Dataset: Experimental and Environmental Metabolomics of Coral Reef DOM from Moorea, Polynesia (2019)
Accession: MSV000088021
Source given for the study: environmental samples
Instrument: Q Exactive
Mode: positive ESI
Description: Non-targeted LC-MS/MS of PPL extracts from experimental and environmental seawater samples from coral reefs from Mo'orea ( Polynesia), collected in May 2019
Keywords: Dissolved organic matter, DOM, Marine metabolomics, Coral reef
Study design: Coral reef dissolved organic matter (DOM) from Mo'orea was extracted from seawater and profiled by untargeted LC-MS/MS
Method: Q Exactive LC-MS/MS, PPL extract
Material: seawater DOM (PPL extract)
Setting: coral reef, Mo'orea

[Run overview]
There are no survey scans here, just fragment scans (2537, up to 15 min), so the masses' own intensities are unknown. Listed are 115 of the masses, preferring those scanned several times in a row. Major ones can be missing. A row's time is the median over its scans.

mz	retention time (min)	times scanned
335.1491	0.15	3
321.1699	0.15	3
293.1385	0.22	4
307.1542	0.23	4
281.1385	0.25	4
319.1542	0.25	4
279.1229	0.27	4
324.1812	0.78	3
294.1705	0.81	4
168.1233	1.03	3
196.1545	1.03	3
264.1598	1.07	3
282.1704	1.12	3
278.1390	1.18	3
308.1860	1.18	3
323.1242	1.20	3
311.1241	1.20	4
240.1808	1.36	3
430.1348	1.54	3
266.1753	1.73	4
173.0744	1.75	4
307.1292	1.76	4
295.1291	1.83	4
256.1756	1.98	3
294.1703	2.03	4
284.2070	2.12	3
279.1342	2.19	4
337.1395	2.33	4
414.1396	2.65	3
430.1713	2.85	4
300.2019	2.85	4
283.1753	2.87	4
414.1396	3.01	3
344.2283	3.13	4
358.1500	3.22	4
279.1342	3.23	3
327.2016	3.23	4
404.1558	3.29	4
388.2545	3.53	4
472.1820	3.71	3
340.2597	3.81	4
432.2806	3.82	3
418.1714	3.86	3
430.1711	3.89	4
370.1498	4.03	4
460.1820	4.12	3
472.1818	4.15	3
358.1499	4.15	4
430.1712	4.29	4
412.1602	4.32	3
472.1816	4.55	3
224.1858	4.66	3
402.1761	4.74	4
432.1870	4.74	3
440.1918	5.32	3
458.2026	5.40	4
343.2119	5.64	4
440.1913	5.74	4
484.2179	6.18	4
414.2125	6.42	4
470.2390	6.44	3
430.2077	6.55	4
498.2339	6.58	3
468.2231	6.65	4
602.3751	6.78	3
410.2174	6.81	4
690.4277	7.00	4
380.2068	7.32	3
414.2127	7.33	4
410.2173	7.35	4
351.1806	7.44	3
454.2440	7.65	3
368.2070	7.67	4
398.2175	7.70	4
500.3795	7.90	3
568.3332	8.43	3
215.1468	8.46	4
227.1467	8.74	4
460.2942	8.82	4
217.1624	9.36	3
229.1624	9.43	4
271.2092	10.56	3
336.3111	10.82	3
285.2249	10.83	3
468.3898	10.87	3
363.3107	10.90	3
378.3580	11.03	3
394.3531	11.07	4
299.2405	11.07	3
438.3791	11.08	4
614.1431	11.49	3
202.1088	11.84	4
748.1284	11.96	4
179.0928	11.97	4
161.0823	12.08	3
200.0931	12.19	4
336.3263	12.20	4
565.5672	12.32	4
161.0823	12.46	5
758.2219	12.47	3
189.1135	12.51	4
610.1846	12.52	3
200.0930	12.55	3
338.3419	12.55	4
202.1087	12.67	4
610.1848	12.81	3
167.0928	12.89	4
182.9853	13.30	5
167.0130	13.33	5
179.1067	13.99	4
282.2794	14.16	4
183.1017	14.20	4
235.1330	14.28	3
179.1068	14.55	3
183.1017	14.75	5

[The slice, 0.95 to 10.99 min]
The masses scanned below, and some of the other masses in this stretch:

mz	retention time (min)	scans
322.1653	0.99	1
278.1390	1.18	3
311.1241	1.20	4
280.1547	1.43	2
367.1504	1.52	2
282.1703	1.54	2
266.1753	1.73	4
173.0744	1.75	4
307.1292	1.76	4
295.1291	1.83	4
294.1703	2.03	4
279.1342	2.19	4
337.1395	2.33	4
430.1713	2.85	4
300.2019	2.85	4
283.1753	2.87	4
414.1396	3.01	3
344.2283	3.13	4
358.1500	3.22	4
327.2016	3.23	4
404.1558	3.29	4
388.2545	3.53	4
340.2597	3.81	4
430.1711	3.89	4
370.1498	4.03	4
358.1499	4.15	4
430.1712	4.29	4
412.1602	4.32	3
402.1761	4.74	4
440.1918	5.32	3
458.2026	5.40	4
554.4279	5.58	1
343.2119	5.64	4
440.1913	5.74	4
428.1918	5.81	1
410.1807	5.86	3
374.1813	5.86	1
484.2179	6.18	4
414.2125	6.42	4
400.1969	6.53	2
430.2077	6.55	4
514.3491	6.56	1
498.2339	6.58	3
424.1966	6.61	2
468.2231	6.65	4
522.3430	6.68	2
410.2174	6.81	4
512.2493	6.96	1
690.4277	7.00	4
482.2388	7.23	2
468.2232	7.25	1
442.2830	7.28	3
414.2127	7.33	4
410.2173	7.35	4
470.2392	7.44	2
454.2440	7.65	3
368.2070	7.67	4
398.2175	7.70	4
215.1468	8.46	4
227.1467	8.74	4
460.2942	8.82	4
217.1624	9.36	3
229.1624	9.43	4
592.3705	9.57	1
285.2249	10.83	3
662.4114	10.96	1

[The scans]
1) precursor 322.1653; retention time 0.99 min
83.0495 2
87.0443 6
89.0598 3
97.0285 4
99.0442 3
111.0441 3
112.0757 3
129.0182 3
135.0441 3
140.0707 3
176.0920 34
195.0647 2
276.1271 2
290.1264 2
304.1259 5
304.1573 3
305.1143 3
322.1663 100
Tentative composition C17H24NO5+.
Peak assignments:
- 322.1663 C17H24NO5+ precursor
- 195.0647 C10H11O4+
- 176.0920 C7H14NO4+
- 140.0707 C7H10NO2+
- 135.0441 C8H7O2+
- 129.0182 C5H5O4+
- 112.0757 C6H10NO+
- 111.0441 C6H7O2+
- 99.0442 C5H7O2+
- 97.0285 C5H5O2+
- 87.0443 C4H7O2+
- 83.0495 C5H7O+

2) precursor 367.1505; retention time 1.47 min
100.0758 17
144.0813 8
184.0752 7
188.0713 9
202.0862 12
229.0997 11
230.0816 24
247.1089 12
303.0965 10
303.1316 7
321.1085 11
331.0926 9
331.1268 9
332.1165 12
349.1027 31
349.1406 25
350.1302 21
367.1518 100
Likely formula C17H22N2O7 ([M+H]+, ion C17H23N2O7+).
Peak assignments:
- 367.1518 C17H23N2O7+ precursor
- 349.1406 C17H21N2O6+ (loss of H2O)
- 321.1085 C15H17N2O6+ (loss of C2H6O)
- 303.1316 C13H21NO7+•
- 247.1089 C13H15N2O3+
- 230.0816 C13H12NO3+
- 202.0862 C12H12NO2+
- 188.0713 C11H10NO2+
- 184.0752 C12H10NO+
- 144.0813 C10H10N+
- 100.0758 C5H10NO+

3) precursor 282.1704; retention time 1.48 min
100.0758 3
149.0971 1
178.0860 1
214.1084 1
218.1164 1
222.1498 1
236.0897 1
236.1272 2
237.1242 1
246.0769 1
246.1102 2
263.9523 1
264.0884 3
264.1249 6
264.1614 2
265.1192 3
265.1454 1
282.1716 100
Likely formula C15H23NO4 ([M+H]+, ion C15H24NO4+).

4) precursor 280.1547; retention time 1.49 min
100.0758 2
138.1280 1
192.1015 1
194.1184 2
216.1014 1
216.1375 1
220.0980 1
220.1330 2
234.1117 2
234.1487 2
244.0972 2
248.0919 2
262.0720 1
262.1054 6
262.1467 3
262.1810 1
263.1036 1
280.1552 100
Composition C15H22NO4+; not identified further.
Peak assignments:
- 280.1552 C15H22NO4+ precursor
- 234.1487 C14H20NO2+ (loss of CH2O2)
- 220.1330 C13H18NO2+ (loss of C2H4O2)
- 220.0980 C12H14NO3+ (loss of C3H8O)
- 216.1375 C14H18NO+ (loss of CH2O2 + H2O)
- 216.1014 C13H14NO2+
- 194.1184 C11H16NO2+ (loss of C4H6O2)
- 192.1015 C11H14NO2+ (loss of C4H8O2)
- 138.1280 C9H16N+
- 100.0758 C5H10NO+

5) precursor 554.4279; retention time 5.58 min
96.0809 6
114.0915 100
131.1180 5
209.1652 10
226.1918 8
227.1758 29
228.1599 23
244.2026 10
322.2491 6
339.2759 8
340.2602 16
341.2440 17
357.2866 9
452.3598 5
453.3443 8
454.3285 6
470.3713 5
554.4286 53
Likely formula C29H55N5O5 ([M+H]+, ion C29H56N5O5+).
Peak assignments:
- 554.4286 C29H56N5O5+ precursor
- 470.3713 C24H48N5O4+ (loss of C5H8O)
- 454.3285 C24H44N3O5+
- 453.3443 C24H45N4O4+
- 452.3598 C24H46N5O3+
- 357.2866 C18H37N4O3+
- 341.2440 C18H33N2O4+
- 340.2602 C18H34N3O3+
- 339.2759 C18H35N4O2+
- 322.2491 C18H32N3O2+
- 244.2026 C12H26N3O2+
- 228.1599 C12H22NO3+
- 227.1758 C12H23N2O2+
- 226.1918 C12H24N3O+
- 209.1652 C12H21N2O+
- 131.1180 C6H15N2O+
- 114.0915 C6H12NO+
- 96.0809 C6H10N+

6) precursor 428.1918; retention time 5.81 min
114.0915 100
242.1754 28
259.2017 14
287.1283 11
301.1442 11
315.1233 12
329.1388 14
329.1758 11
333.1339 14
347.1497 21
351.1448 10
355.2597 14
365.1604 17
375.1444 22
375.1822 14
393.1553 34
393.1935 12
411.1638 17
Composition C20H30NO9+; not identified further.
Peak assignments:
- 393.1553 C20H25O8+ (loss of H2O + NH3)
- 375.1444 C20H23O7+ (loss of 2 H2O + NH3)
- 365.1604 C19H25O7+ (loss of CH5NO2)
- 351.1448 C18H23O7+ (loss of C2H7NO2)
- 347.1497 C19H23O6+
- 333.1339 C18H21O6+
- 329.1388 C19H21O5+
- 315.1233 C18H19O5+
- 301.1442 C18H21O4+
- 287.1283 C17H19O4+
- 242.1754 C13H24NO3+

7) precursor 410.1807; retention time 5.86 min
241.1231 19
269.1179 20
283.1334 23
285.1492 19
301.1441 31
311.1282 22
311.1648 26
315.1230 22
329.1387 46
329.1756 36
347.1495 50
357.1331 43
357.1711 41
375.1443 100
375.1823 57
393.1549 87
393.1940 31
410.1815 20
Likely formula C20H24O8 ([M+NH4]+, ion C20H28NO8+).
Peak assignments:
- 410.1815 C20H28NO8+ precursor
- 393.1549 C20H25O8+ (loss of NH3)
- 375.1443 C20H23O7+ (loss of H2O + NH3)
- 357.1331 C20H21O6+ (loss of 2 H2O + NH3)
- 347.1495 C19H23O6+ (loss of CH5NO2)
- 329.1387 C19H21O5+
- 315.1230 C18H19O5+
- 311.1282 C19H19O4+
- 301.1441 C18H21O4+
- 285.1492 C18H21O3+
- 283.1334 C18H19O3+
- 269.1179 C17H17O3+
- 241.1231 C16H17O2+

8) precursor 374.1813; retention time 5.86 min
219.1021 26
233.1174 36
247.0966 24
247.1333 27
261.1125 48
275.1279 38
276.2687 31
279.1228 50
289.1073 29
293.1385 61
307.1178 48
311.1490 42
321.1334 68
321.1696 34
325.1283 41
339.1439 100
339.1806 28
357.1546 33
Likely formula C17H24O8 ([M+NH4]+, ion C17H28NO8+).
Peak assignments:
- 357.1546 C17H25O8+ (loss of NH3)
- 339.1439 C17H23O7+ (loss of H2O + NH3)
- 325.1283 C16H21O7+
- 321.1334 C17H21O6+ (loss of 2 H2O + NH3)
- 311.1490 C16H23O6+ (loss of CH5NO2)
- 307.1178 C16H19O6+
- 293.1385 C16H21O5+
- 289.1073 C16H17O5+
- 279.1228 C15H19O5+
- 275.1279 C16H19O4+
- 261.1125 C15H17O4+
- 247.1333 C15H19O3+
- 247.0966 C14H15O4+
- 233.1174 C14H17O3+

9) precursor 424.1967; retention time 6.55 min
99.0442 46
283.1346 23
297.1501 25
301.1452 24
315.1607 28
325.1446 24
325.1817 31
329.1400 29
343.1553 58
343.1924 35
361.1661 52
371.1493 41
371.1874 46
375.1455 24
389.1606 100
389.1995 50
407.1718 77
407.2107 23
Likely formula C21H26O8 ([M+NH4]+, ion C21H30NO8+).
Peak assignments:
- 407.1718 C21H27O8+ (loss of NH3)
- 389.1606 C21H25O7+ (loss of H2O + NH3)
- 375.1455 C20H23O7+
- 371.1493 C21H23O6+ (loss of 2 H2O + NH3)
- 361.1661 C20H25O6+ (loss of CH5NO2)
- 343.1553 C20H23O5+
- 325.1446 C20H21O4+
- 99.0442 C5H7O2+

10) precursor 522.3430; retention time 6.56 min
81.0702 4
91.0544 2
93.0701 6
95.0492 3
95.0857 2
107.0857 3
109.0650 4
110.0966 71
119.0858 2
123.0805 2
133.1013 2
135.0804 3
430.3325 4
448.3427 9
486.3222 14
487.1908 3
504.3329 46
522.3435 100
Composition C29H48NO7+; not identified further.
Peak assignments:
- 522.3435 C29H48NO7+ precursor
- 504.3329 C29H46NO6+ (loss of H2O)
- 486.3222 C29H44NO5+ (loss of 2 H2O)
- 448.3427 C27H46NO4+ (loss of C2H2O3)
- 430.3325 C27H44NO3+ (loss of C2H4O4)
- 135.0804 C9H11O+
- 110.0966 C7H12N+
- 109.0650 C7H9O+
- 107.0857 C8H11+
- 95.0492 C6H7O+
- 93.0701 C7H9+
- 81.0702 C6H9+

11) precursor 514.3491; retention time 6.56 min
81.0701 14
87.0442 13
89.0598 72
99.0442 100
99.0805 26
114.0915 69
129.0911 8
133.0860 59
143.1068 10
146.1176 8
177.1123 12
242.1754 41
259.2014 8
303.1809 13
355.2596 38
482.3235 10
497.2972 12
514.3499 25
Likely formula C26H47N3O7 ([M+H]+, ion C26H48N3O7+). Likely class: Fatty Acyls.
Peak assignments:
- 514.3499 C26H48N3O7+ precursor
- 482.3235 C25H44N3O6+ (loss of CH4O)
- 355.2596 C19H35N2O4+
- 303.1809 C15H27O6+
- 259.2014 C13H27N2O3+
- 242.1754 C13H24NO3+
- 146.1176 C7H16NO2+
- 143.1068 C8H15O2+
- 129.0911 C7H13O2+
- 114.0915 C6H12NO+
- 99.0805 C6H11O+
- 99.0442 C5H7O2+
- 87.0442 C4H7O2+
- 81.0701 C6H9+
Chance of each structure for C26H47N3O7 [M+H]+:
- COC(=O)CCCCCNC(=O)CCCCCNC(=O)CCCCCNC(=O)CCCCC(=O)OC 44%
- none of these 56%

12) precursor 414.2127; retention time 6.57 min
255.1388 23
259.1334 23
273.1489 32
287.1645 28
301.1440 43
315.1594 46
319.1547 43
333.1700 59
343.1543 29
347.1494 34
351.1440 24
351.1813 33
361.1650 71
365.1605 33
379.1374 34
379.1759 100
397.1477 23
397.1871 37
Likely formula C20H28O8 ([M+NH4]+, ion C20H32NO8+).
Peak assignments:
- 397.1871 C20H29O8+ (loss of NH3)
- 379.1759 C20H27O7+ (loss of H2O + NH3)
- 365.1605 C19H25O7+
- 361.1650 C20H25O6+ (loss of 2 H2O + NH3)
- 351.1813 C19H27O6+ (loss of CH5NO2)
- 351.1440 C18H23O7+
- 347.1494 C19H23O6+
- 343.1543 C20H23O5+
- 333.1700 C19H25O5+
- 319.1547 C18H23O5+
- 315.1594 C19H23O4+
- 301.1440 C18H21O4+
- 287.1645 C18H23O3+
- 273.1489 C17H21O3+
- 255.1388 C17H19O2+

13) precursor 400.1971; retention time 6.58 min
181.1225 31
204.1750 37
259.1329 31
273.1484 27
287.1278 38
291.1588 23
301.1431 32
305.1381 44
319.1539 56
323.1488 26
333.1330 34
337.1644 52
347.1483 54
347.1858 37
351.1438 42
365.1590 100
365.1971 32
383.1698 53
Composition C19H30NO8+; not identified further.
Peak assignments:
- 383.1698 C19H27O8+ (loss of NH3)
- 365.1590 C19H25O7+ (loss of H2O + NH3)
- 351.1438 C18H23O7+
- 347.1483 C19H23O6+ (loss of 2 H2O + NH3)
- 337.1644 C18H25O6+ (loss of CH5NO2)
- 333.1330 C18H21O6+
- 323.1488 C17H23O6+ (loss of C2H7NO2)
- 319.1539 C18H23O5+
- 305.1381 C17H21O5+
- 301.1431 C18H21O4+
- 291.1588 C17H23O4+
- 287.1278 C17H19O4+
- 273.1484 C17H21O3+
- 259.1329 C16H19O3+
- 204.1750 C14H22N+
- 181.1225 C11H17O2+

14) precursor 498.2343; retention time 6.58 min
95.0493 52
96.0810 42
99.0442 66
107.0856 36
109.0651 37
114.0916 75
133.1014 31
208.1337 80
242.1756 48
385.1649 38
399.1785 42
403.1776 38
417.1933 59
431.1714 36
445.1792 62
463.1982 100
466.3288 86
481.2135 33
Composition C24H36NO10+; not identified further.
Peak assignments:
- 463.1982 C24H31O9+ (loss of H2O + NH3)
- 431.1714 C23H27O8+
- 385.1649 C22H25O6+
- 242.1756 C13H24NO3+
- 208.1337 C12H18NO2+
- 133.1014 C10H13+
- 109.0651 C7H9O+
- 107.0856 C8H11+
- 99.0442 C5H7O2+
- 95.0493 C6H7O+

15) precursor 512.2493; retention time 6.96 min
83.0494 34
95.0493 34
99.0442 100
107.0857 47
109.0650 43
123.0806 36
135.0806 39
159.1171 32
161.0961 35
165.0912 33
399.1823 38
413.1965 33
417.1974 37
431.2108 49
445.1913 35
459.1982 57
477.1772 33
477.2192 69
Likely formula C25H34O10 ([M+NH4]+, ion C25H38NO10+).
Peak assignments:
- 413.1965 C24H29O6+
- 165.0912 C10H13O2+
- 161.0961 C11H13O+
- 159.1171 C12H15+
- 135.0806 C9H11O+
- 123.0806 C8H11O+
- 109.0650 C7H9O+
- 107.0857 C8H11+
- 99.0442 C5H7O2+
- 95.0493 C6H7O+
- 83.0494 C5H7O+

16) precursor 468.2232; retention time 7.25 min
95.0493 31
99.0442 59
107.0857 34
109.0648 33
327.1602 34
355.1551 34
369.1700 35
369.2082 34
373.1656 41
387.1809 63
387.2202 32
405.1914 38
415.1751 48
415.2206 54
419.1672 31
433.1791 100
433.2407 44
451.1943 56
Composition C23H34NO9+; not identified further.
Peak assignments:
- 415.2206 C20H33NO8+•
- 415.1751 C23H27O7+ (loss of 2 H2O + NH3)
- 405.1914 C22H29O7+ (loss of CH5NO2)
- 387.1809 C22H27O6+
- 373.1656 C21H25O6+
- 369.1700 C22H25O5+
- 355.1551 C21H23O5+
- 327.1602 C20H23O4+
- 109.0648 C7H9O+
- 107.0857 C8H11+
- 99.0442 C5H7O2+
- 95.0493 C6H7O+

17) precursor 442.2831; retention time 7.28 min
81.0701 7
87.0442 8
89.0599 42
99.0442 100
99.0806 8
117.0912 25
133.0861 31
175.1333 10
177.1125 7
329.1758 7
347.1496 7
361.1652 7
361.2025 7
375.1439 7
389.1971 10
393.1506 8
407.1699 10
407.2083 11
Tentative composition C20H44NO7S+. Another ion of the same compound would help confirm this.
Peak assignments:
- 177.1125 C8H17O4+
- 175.1333 C9H19O3+
- 133.0861 C6H13O3+
- 117.0912 C6H13O2+
- 99.0806 C6H11O+
- 99.0442 C5H7O2+
- 89.0599 C4H9O2+
- 87.0442 C4H7O2+
- 81.0701 C6H9+

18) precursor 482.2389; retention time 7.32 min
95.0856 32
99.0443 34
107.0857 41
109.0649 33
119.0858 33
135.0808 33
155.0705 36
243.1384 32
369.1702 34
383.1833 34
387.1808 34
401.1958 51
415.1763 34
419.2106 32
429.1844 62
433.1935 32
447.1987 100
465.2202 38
Composition C24H36NO9+; not identified further.
Peak assignments:
- 415.1763 C23H27O7+
- 401.1958 C23H29O6+
- 387.1808 C22H27O6+
- 369.1702 C22H25O5+
- 243.1384 C16H19O2+
- 155.0705 C8H11O3+
- 135.0808 C9H11O+
- 119.0858 C9H11+
- 109.0649 C7H9O+
- 107.0857 C8H11+
- 99.0443 C5H7O2+
- 95.0856 C7H11+

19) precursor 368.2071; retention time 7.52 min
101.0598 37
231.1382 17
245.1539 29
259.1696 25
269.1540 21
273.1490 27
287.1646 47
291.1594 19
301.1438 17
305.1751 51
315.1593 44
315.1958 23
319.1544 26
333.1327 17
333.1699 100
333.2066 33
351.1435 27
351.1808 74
Likely formula C19H26O6 ([M+NH4]+, ion C19H30NO6+).
Peak assignments:
- 351.1808 C19H27O6+ (loss of NH3)
- 333.1699 C19H25O5+ (loss of H2O + NH3)
- 319.1544 C18H23O5+
- 315.1593 C19H23O4+ (loss of 2 H2O + NH3)
- 305.1751 C18H25O4+ (loss of CH5NO2)
- 301.1438 C18H21O4+
- 291.1594 C17H23O4+ (loss of C2H7NO2)
- 287.1646 C18H23O3+
- 273.1490 C17H21O3+
- 269.1540 C18H21O2+
- 259.1696 C17H23O2+
- 245.1539 C16H21O2+
- 231.1382 C15H19O2+
- 101.0598 C5H9O2+

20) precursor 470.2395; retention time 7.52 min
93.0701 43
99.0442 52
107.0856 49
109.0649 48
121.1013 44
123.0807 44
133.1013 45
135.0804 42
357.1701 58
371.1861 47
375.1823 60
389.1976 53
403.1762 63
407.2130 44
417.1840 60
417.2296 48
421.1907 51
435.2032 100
Likely formula C23H32O9 ([M+NH4]+, ion C23H36NO9+).
Peak assignments:
- 435.2032 C23H31O8+ (loss of H2O + NH3)
- 403.1762 C22H27O7+
- 389.1976 C22H29O6+
- 371.1861 C22H27O5+
- 357.1701 C21H25O5+
- 135.0804 C9H11O+
- 133.1013 C10H13+
- 123.0807 C8H11O+
- 121.1013 C9H13+
- 109.0649 C7H9O+
- 107.0856 C8H11+
- 99.0442 C5H7O2+
- 93.0701 C7H9+

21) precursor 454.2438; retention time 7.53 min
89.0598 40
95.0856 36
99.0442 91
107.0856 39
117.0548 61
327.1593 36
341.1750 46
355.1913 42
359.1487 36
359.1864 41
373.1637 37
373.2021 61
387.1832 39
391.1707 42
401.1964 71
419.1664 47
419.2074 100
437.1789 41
Composition C23H36NO8+; not identified further.
Peak assignments:
- 419.2074 C23H31O7+ (loss of H2O + NH3)
- 401.1964 C23H29O6+ (loss of 2 H2O + NH3)
- 373.2021 C22H29O5+
- 373.1637 C21H25O6+
- 359.1864 C21H27O5+
- 359.1487 C20H23O6+
- 355.1913 C22H27O4+
- 341.1750 C21H25O4+
- 327.1593 C20H23O4+
- 117.0548 C5H9O3+
- 107.0856 C8H11+
- 99.0442 C5H7O2+
- 95.0856 C7H11+
- 89.0598 C4H9O2+

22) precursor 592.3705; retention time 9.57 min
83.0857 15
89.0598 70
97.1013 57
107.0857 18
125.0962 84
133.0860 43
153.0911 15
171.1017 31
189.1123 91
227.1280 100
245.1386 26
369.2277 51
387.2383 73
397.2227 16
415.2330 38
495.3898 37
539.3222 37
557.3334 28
Likely formula C29H50O11 ([M+NH4]+, ion C29H54NO11+).
Peak assignments:
- 557.3334 C29H49O10+ (loss of H2O + NH3)
- 539.3222 C29H47O9+ (loss of 2 H2O + NH3)
- 415.2330 C21H35O8+
- 387.2383 C20H35O7+
- 369.2277 C20H33O6+
- 245.1386 C12H21O5+
- 227.1280 C12H19O4+
- 189.1123 C9H17O4+
- 171.1017 C9H15O3+
- 153.0911 C9H13O2+
- 133.0860 C6H13O3+
- 125.0962 C8H13O+
- 107.0857 C8H11+
- 97.1013 C7H13+
- 89.0598 C4H9O2+
- 83.0857 C6H11+

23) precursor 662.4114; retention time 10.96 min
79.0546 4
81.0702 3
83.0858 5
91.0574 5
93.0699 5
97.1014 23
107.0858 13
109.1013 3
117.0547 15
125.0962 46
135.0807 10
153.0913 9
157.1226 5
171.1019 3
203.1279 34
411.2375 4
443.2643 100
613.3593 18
Likely formula C33H56O12 ([M+NH4]+, ion C33H60NO12+).
Peak assignments:
- 613.3593 C32H53O11+
- 443.2643 C23H39O8+
- 411.2375 C22H35O7+
- 203.1279 C10H19O4+
- 157.1226 C9H17O2+
- 153.0913 C9H13O2+
- 135.0807 C9H11O+
- 125.0962 C8H13O+
- 117.0547 C5H9O3+
- 107.0858 C8H11+
- 97.1014 C7H13+
- 93.0699 C7H9+
- 83.0858 C6H11+
- 79.0546 C6H7+
Chance of each structure for C33H56O12 [M+NH4]+:
- COC(=O)CCCCCCCC(=O)OCC(COC(=O)CCCCCCCC(=O)OC)OC(=O)CCCCCCCC(=O)OC (in silico) 17%
- none of these 83%

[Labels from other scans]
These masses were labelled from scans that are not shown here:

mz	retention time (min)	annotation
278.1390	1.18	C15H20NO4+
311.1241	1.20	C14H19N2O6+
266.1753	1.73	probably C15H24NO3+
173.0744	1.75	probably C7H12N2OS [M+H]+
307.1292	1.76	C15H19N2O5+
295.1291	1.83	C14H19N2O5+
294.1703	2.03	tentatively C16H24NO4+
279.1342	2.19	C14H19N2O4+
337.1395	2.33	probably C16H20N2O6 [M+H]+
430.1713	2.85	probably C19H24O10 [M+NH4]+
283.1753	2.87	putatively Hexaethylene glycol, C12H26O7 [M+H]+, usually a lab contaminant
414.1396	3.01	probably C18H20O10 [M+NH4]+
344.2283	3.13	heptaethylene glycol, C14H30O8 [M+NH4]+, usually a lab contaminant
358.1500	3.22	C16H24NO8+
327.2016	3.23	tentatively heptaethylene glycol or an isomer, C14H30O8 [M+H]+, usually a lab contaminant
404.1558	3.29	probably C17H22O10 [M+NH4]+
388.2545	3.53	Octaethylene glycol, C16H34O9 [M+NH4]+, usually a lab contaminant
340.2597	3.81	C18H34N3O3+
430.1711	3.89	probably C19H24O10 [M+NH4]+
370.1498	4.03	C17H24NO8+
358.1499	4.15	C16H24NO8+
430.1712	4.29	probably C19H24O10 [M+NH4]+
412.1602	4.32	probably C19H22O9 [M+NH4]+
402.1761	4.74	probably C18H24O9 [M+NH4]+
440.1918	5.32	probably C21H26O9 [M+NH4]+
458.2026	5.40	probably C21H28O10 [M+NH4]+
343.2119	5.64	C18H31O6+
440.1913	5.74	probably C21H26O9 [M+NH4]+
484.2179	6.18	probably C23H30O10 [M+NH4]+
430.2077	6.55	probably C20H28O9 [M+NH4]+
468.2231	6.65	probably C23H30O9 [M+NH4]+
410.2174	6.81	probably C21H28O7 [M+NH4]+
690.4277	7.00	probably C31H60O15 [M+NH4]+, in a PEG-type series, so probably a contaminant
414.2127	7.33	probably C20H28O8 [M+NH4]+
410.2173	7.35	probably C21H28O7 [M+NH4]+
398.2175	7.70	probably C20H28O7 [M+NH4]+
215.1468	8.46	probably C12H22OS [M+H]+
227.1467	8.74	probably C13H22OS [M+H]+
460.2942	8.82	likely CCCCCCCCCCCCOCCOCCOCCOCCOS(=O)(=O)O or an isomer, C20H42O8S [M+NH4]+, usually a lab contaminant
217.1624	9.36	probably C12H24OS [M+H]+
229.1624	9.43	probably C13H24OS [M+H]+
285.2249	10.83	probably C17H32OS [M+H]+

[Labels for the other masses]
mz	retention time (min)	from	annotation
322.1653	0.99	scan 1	tentatively C17H24NO5+
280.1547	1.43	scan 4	C15H22NO4+
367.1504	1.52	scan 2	probably C17H22N2O7 [M+H]+
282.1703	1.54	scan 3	probably C15H23NO4 [M+H]+
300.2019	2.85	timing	probably [M+NH4]+ of the molecule that gives 283.1753 (putatively Hexaethylene glycol), usually a lab contaminant
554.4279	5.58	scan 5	probably C29H55N5O5 [M+H]+
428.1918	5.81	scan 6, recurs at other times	C20H30NO9+ (perhaps background, or a peak's tail)
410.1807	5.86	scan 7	probably C20H24O8 [M+NH4]+
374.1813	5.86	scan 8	probably C17H24O8 [M+NH4]+
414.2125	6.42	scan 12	probably C20H28O8 [M+NH4]+
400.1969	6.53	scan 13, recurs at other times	C19H30NO8+ (perhaps background, or a peak's tail)
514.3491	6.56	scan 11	probably C26H47N3O7 [M+H]+
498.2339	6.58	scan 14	C24H36NO10+
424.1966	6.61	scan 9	probably C21H26O8 [M+NH4]+
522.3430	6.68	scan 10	C29H48NO7+
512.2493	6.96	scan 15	probably C25H34O10 [M+NH4]+
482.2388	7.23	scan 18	C24H36NO9+
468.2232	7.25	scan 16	C23H34NO9+
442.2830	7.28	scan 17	tentatively C20H44NO7S+
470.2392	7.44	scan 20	probably C23H32O9 [M+NH4]+
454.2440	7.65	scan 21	C23H36NO8+
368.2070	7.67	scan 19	probably C19H26O6 [M+NH4]+
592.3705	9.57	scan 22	probably C29H50O11 [M+NH4]+
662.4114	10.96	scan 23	probably C33H56O12 [M+NH4]+

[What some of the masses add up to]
- At 2.87 min, 2 masses probably come from one molecule, putatively Hexaethylene glycol (C12H26O7), usually a lab contaminant: 283.1753 [M+H]+ and 300.2019 [M+NH4]+.